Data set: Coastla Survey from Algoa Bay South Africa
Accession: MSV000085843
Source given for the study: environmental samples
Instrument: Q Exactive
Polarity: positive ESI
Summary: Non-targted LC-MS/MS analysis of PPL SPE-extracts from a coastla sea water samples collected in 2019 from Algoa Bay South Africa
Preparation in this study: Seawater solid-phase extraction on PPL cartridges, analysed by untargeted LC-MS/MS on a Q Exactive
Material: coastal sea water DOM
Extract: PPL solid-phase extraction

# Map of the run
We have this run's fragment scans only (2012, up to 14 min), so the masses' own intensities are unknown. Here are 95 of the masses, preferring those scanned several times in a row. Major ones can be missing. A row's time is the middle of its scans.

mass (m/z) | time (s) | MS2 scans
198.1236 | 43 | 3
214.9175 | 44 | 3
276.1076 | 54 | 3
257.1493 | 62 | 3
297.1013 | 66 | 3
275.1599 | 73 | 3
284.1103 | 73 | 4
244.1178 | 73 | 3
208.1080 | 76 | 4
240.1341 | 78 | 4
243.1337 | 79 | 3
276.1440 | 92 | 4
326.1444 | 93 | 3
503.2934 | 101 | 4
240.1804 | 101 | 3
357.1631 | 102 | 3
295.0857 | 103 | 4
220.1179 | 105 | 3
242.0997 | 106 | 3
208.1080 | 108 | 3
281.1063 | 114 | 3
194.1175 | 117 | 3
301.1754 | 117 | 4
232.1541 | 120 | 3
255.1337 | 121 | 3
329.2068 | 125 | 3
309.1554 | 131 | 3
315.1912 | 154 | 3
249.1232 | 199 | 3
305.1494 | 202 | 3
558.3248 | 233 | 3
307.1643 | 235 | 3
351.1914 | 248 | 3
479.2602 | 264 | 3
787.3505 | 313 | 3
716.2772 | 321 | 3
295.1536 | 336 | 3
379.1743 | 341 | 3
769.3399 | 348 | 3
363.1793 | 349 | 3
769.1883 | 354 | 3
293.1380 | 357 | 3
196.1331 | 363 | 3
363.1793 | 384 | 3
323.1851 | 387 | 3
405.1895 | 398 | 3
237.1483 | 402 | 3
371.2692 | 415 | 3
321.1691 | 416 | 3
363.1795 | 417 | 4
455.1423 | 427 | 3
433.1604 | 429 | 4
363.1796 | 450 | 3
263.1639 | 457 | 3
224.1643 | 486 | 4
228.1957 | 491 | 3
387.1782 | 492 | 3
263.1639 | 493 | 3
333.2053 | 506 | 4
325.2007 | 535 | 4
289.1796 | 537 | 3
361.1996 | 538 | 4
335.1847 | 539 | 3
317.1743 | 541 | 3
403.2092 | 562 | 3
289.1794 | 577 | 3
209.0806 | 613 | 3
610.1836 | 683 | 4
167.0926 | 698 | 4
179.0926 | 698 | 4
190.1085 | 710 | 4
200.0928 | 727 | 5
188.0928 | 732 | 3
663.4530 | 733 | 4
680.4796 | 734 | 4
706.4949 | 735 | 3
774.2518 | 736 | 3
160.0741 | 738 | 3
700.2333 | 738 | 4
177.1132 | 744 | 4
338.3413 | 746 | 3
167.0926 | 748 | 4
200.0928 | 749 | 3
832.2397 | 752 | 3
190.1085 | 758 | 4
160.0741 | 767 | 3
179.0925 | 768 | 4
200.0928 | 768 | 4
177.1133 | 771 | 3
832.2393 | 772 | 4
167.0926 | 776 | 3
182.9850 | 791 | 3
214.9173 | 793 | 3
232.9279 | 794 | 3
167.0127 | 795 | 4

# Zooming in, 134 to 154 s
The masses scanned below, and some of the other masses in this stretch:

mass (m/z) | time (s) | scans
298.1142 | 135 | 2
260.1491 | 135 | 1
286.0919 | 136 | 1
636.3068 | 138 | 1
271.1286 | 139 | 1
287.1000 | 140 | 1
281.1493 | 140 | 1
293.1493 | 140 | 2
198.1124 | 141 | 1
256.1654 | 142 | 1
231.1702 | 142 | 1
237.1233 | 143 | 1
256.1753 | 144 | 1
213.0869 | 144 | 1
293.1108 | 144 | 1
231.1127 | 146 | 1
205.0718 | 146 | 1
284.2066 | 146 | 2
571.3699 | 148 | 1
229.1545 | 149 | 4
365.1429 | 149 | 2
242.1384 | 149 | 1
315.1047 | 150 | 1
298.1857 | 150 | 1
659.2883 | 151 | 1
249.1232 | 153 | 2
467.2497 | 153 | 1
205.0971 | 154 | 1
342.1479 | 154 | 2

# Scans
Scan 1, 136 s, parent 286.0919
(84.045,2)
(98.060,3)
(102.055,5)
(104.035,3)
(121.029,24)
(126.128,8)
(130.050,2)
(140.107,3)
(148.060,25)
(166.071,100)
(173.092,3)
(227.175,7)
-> Ion formula C12H16NO7+; adduct and structure open. Estimated probability 1.00.
Annotated peaks:
  102.055: C4H8NO2+
  121.029: C7H5O2+
  148.060: C5H10NO4+
  166.071: C5H12NO5+

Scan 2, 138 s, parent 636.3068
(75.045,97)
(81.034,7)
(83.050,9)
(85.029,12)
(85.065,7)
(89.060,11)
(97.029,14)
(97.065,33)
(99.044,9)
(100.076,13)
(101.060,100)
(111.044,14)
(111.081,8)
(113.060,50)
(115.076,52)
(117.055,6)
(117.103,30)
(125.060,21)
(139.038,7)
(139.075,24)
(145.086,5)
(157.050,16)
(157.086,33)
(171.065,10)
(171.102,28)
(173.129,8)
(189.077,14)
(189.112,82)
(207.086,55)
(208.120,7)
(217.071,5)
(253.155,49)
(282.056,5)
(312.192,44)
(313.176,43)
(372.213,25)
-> Fragments with one fitting formula: 173.129 C8H17N2O2+, 171.102 C9H15O3+, 157.086 C8H13O3+, 157.050 C7H9O4+, 145.086 C7H13O3+, 125.060 C7H9O2+, 117.103 C5H13N2O+, 117.055 C5H9O3+, 115.076 C6H11O2+, 113.060 C6H9O2+, 111.081 C7H11O+, 111.044 C6H7O2+, 101.060 C5H9O2+, 100.076 C5H10NO+, 99.044 C5H7O2+, 97.065 C6H9O+, 97.029 C5H5O2+, 89.060 C4H9O2+, 85.065 C5H9O+, 85.029 C4H5O2+, 83.050 C5H7O+, 81.034 C5H5O+, 75.045 C3H7O2+. Candidate ion formulas, none certain: C38H42N3O6+ 0.22. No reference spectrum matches.

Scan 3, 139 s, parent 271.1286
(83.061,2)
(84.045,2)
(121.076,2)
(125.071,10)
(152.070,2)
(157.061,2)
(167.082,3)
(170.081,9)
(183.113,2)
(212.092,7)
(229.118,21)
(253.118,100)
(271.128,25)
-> Likely formula C12H18N2O5 ([M+H]+, ion C12H19N2O5+). Estimated probability 0.84.
Annotated peaks:
  125.071: C6H9N2O+
  170.081: C8H12NO3+
  212.092: C10H14NO4+ loss of C2H5NO
  229.118: C10H17N2O4+ loss of C2H2O
  253.118: C12H17N2O4+ loss of H2O
  271.128: precursor

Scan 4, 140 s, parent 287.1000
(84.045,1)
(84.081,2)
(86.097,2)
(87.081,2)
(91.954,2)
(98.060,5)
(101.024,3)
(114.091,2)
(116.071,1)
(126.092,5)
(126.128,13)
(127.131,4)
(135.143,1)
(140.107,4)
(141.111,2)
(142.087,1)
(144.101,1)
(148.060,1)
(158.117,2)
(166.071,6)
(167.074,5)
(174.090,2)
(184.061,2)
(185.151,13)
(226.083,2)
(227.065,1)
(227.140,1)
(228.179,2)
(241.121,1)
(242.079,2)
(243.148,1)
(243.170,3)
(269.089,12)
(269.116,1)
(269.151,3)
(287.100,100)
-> Tentative composition C13H16N2NaO4+. Estimated probability 0.60.
Annotated peaks:
  84.045: C4H6NO+
  84.081: C5H10N+
  86.097: C5H12N+
  87.081: C5H11O+
  98.060: C5H8NO+
  101.024: C4H5O3+
  114.091: C6H12NO+
  116.071: C5H10NO2+
  126.092: C7H12NO+
  140.107: C8H14NO+
  142.087: C7H12NO2+
  144.101: C7H14NO2+
  148.060: C5H10NO4+
  167.074: C12H9N+•
  174.090: C9H13NNaO+
  184.061: C8H10NO4+
  242.079: C12H13NNaO3+ loss of CH3NO
  269.089: C13H14N2NaO3+ loss of H2O
  287.100: precursor

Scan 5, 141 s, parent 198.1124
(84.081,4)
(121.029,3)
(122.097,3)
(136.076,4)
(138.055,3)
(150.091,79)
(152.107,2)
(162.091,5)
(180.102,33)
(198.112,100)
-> Likely formula C10H15NO3 ([M+H]+, ion C10H16NO3+). Estimated probability 0.79.
Annotated peaks:
  84.081: C5H10N+
  121.029: C7H5O2+
  122.097: C8H12N+ loss of C2H4O3
  136.076: C8H10NO+ loss of C2H6O2
  150.091: C9H12NO+ loss of CH4O2
  162.091: C10H12NO+ loss of 2 H2O
  180.102: C10H14NO2+ loss of H2O
  198.112: precursor

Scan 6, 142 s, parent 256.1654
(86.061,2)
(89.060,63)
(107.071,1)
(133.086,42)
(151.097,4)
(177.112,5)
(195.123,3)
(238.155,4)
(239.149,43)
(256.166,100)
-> Tentative composition C12H22N3O3+. This ion alone may not settle the call. Estimated probability 0.82.
Annotated peaks:
  238.155: C12H20N3O2+ loss of H2O
  256.166: precursor

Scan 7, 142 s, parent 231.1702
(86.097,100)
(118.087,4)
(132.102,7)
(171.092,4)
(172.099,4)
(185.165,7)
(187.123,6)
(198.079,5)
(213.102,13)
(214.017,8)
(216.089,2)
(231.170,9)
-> Tentative composition C11H23N2O3+. This ion alone may not settle the call. Estimated probability 0.73.
Annotated peaks:
  86.097: C5H12N+
  132.102: C6H14NO2+ loss of C5H9NO
  185.165: C10H21N2O+ loss of CH2O2
  231.170: precursor

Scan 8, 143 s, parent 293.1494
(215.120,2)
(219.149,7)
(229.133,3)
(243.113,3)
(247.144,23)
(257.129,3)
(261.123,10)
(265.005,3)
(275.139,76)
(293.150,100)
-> Ion formula C15H21N2O4+; adduct and structure open. Estimated probability 0.97.
Annotated peaks:
  219.149: C13H19N2O+ loss of C2H2O3
  243.113: C14H15N2O2+
  247.144: C14H19N2O2+ loss of CH2O2
  261.123: C14H17N2O3+ loss of CH4O
  275.139: C15H19N2O3+ loss of H2O
  293.150: precursor

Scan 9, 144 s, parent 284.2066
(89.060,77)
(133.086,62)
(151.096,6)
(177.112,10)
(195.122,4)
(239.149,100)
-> [M+NH4]+ of C12H26O6; best candidate, uncertain: 3,6,9,12,15-Pentaoxaheptadecan-1-ol, CCOCCOCCOCCOCCOCCO. Estimated probability 0.55.
Chance of each structure for C12H26O6 [M+NH4]+:
  3,6,9,12,15-Pentaoxaheptadecan-1-ol, CCOCCOCCOCCOCCOCCO (0.55)
  something else (0.45)
Annotated peaks:
  89.060: C4H9O2+
  133.086: C6H13O3+
  151.096: C6H15O4+
  195.122: C8H19O5+ loss of C4H11NO
  239.149: C10H23O6+ loss of C2H7N

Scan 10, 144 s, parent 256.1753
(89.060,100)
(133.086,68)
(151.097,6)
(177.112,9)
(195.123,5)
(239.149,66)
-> Mass differences fit NH3 to 239.149. No confident formula. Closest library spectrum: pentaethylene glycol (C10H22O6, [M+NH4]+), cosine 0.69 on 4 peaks; too weak to name it.

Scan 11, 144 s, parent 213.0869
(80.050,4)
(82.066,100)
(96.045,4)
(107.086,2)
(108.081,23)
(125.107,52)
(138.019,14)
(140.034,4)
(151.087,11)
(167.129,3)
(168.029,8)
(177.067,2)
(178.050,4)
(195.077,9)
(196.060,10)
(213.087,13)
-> Ion formula C9H13N2O4+; adduct and structure open. Estimated probability 0.99.
Annotated peaks:
  82.066: C5H8N+
  96.045: C5H6NO+
  108.081: C7H10N+
  125.107: C7H13N2+ loss of C2O4
  138.019: C6H4NO3+ loss of C3H9NO
  151.087: C8H11N2O+ loss of CH2O3
  168.029: C7H6NO4+ loss of C2H7N
  195.077: C9H11N2O3+ loss of H2O
  196.060: C9H10NO4+ loss of NH3
  213.087: precursor

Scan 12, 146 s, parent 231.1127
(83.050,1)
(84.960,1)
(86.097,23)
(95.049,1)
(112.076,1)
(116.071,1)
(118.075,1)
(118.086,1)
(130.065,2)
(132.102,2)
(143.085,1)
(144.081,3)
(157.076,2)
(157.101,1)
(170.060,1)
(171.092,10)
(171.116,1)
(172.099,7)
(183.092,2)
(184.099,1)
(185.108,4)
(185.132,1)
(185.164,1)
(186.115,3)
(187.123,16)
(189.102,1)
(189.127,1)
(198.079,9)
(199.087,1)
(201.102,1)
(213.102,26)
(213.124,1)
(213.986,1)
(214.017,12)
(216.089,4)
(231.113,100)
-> Likely formula C13H14N2O2 ([M+H]+, ion C13H15N2O2+). Estimated probability 0.84.
Annotated peaks:
  112.076: C6H10NO+
  130.065: C9H8N+
  144.081: C10H10N+ loss of C3H5NO2
  157.076: C10H9N2+ loss of C3H6O2
  157.101: C12H13+ loss of CH2N2O2
  170.060: C11H8NO+ loss of C2H7NO
  171.092: C11H11N2+ loss of C2H4O2
  172.099: C11H12N2+•
  183.092: C12H11N2+ loss of CH4O2
  185.108: C12H13N2+ loss of CH2O2
  186.115: C12H14N2+•
  187.123: C12H15N2+ loss of CO2
  198.079: C12H10N2O+•
  213.102: C13H13N2O+ loss of H2O
  216.089: C12H12N2O2+•
  231.113: precursor

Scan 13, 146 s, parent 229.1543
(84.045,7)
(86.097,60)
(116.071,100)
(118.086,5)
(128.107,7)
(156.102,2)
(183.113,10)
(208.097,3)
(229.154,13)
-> [M+H]+ of C11H20N2O3; a weak lead is H-Ile-Pro-OH, CCC(C)C(N)C(=O)N1CCCC1C(=O)O or something close to it. Estimated probability 0.50. Likely class: Carboxylic acids and derivatives.
Chance of each structure for C11H20N2O3 [M+H]+:
  H-Ile-Pro-OH, CCC(C)C(N)C(=O)N1CCCC1C(=O)O (0.18)
  Leucylproline, CC(C)CC(N)C(=O)N1CCCC1C(=O)O (0.14)
  something else (0.68)
Annotated peaks:
  84.045: C4H6NO+
  86.097: C5H12N+
  116.071: C5H10NO2+
  118.086: C5H12NO2+
  128.107: C7H14NO+
  183.113: C9H15N2O2+ loss of C2H6O
  229.154: precursor

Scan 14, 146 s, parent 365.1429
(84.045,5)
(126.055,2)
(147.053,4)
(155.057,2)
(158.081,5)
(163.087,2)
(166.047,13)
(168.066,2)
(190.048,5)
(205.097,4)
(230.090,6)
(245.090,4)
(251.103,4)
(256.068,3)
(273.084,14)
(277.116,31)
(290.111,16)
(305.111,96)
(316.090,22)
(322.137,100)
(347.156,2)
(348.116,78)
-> Mass differences fit NH3 to 348.116, HNCO to 322.137. Candidate ion formulas, none certain: C14H22N4NaO6+ 0.29. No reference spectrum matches.

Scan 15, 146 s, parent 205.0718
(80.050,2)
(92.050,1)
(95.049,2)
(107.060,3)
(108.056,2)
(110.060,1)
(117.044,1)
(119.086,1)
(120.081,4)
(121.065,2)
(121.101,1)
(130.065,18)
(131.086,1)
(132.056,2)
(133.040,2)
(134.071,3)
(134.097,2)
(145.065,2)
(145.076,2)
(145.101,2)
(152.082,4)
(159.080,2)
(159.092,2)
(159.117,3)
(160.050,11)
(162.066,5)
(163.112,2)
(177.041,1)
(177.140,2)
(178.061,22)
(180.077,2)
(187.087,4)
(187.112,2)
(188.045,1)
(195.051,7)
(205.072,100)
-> Likely formula C9H8N4O2 ([M+H]+, ion C9H9N4O2+). Estimated probability 0.82.
Annotated peaks:
  80.050: C5H6N+
  92.050: C6H6N+
  95.049: C6H7O+
  107.060: C6H7N2+ loss of C3H2N2O2
  108.056: C5H6N3+ loss of C4H3NO2
  110.060: C6H8NO+ loss of C3HN3O
  117.044: C7H5N2+ loss of C2H4N2O2
  132.056: C7H6N3+ loss of C2H3NO2
  133.040: C7H5N2O+ loss of C2H4N2O
  134.071: C7H8N3+ loss of C2HNO2
  160.050: C8H6N3O+ loss of CH3NO
  162.066: C8H8N3O+ loss of HNCO
  177.041: C7H5N4O2+ loss of C2H4
  178.061: C8H8N3O2+ loss of HCN
  188.045: C9H6N3O2+ loss of NH3
  205.072: precursor

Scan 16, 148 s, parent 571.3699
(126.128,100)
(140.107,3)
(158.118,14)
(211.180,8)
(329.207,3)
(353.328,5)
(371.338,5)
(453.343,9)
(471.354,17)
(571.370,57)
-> Fragments with one fitting formula: 158.118 C8H16NO2+, 126.128 C8H16N+. Candidate ion formulas, none certain: C28H51N4O8+ 0.31. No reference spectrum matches.

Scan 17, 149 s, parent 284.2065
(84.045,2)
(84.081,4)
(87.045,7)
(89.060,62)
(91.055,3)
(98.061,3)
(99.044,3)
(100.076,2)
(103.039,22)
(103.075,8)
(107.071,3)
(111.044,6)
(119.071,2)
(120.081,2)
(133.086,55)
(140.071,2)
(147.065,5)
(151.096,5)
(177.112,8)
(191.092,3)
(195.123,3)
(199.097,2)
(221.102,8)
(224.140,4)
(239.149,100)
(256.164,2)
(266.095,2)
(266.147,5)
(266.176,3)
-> [M+NH4]+ of C12H26O6; best candidate, uncertain: 3,6,9,12,15-Pentaoxaheptadecan-1-ol, CCOCCOCCOCCOCCOCCO. Estimated probability 0.52.
Chance of each structure for C12H26O6 [M+NH4]+:
  3,6,9,12,15-Pentaoxaheptadecan-1-ol, CCOCCOCCOCCOCCOCCO (0.52)
  something else (0.48)
Annotated peaks:
  87.045: C4H7O2+
  89.060: C4H9O2+
  103.039: C4H7O3+
  103.075: C5H11O2+
  111.044: C6H7O2+
  133.086: C6H13O3+
  147.065: C6H11O4+
  151.096: C6H15O4+
  239.149: C10H23O6+ loss of C2H7N

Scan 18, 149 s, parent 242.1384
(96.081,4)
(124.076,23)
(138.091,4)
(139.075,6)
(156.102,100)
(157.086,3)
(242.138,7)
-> Ion formula C12H20NO4+; adduct and structure open. Estimated probability 1.00.
Annotated peaks:
  96.081: C6H10N+
  124.076: C7H10NO+
  138.091: C8H12NO+
  139.075: C8H11O2+
  156.102: C8H14NO2+ loss of C4H6O2
  242.138: precursor

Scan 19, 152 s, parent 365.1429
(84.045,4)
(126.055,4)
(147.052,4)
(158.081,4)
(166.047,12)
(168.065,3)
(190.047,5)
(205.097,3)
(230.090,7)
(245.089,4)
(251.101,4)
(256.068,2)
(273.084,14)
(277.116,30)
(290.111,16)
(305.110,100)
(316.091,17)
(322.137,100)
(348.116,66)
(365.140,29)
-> Mass differences fit HNCO to 322.137, C2H5NO2 to 290.111. Candidate ion formulas, none certain: C14H22N4NaO6+ 0.48. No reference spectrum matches.

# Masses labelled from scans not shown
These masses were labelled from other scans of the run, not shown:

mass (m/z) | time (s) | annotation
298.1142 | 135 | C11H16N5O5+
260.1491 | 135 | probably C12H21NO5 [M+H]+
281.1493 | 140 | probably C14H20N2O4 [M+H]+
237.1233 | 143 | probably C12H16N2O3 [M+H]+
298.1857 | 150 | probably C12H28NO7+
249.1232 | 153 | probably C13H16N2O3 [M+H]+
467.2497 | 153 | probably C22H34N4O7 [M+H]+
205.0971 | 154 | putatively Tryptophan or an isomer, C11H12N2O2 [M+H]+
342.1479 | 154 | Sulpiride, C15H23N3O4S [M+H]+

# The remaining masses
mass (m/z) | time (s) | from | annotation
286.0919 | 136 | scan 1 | C12H16NO7+
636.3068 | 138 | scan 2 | unlabelled
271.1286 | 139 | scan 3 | probably C12H18N2O5 [M+H]+
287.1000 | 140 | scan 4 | tentatively C13H16N2NaO4+
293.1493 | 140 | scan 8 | C15H21N2O4+
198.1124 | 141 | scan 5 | probably C10H15NO3 [M+H]+
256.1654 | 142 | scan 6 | tentatively C12H22N3O3+
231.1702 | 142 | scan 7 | tentatively C11H23N2O3+
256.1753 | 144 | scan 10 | unlabelled
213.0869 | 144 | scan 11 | C9H13N2O4+
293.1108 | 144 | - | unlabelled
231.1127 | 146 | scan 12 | probably C13H14N2O2 [M+H]+
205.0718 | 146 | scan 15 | probably C9H8N4O2 [M+H]+
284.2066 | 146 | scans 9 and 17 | tentatively 3,6,9,12,15-Pentaoxaheptadecan-1-ol, C12H26O6 [M+NH4]+, usually a lab contaminant
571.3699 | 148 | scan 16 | unlabelled
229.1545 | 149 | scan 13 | tentatively H-Ile-Pro-OH or an isomer, C11H20N2O3 [M+H]+
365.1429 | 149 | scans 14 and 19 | unlabelled
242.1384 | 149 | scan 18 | C12H20NO4+
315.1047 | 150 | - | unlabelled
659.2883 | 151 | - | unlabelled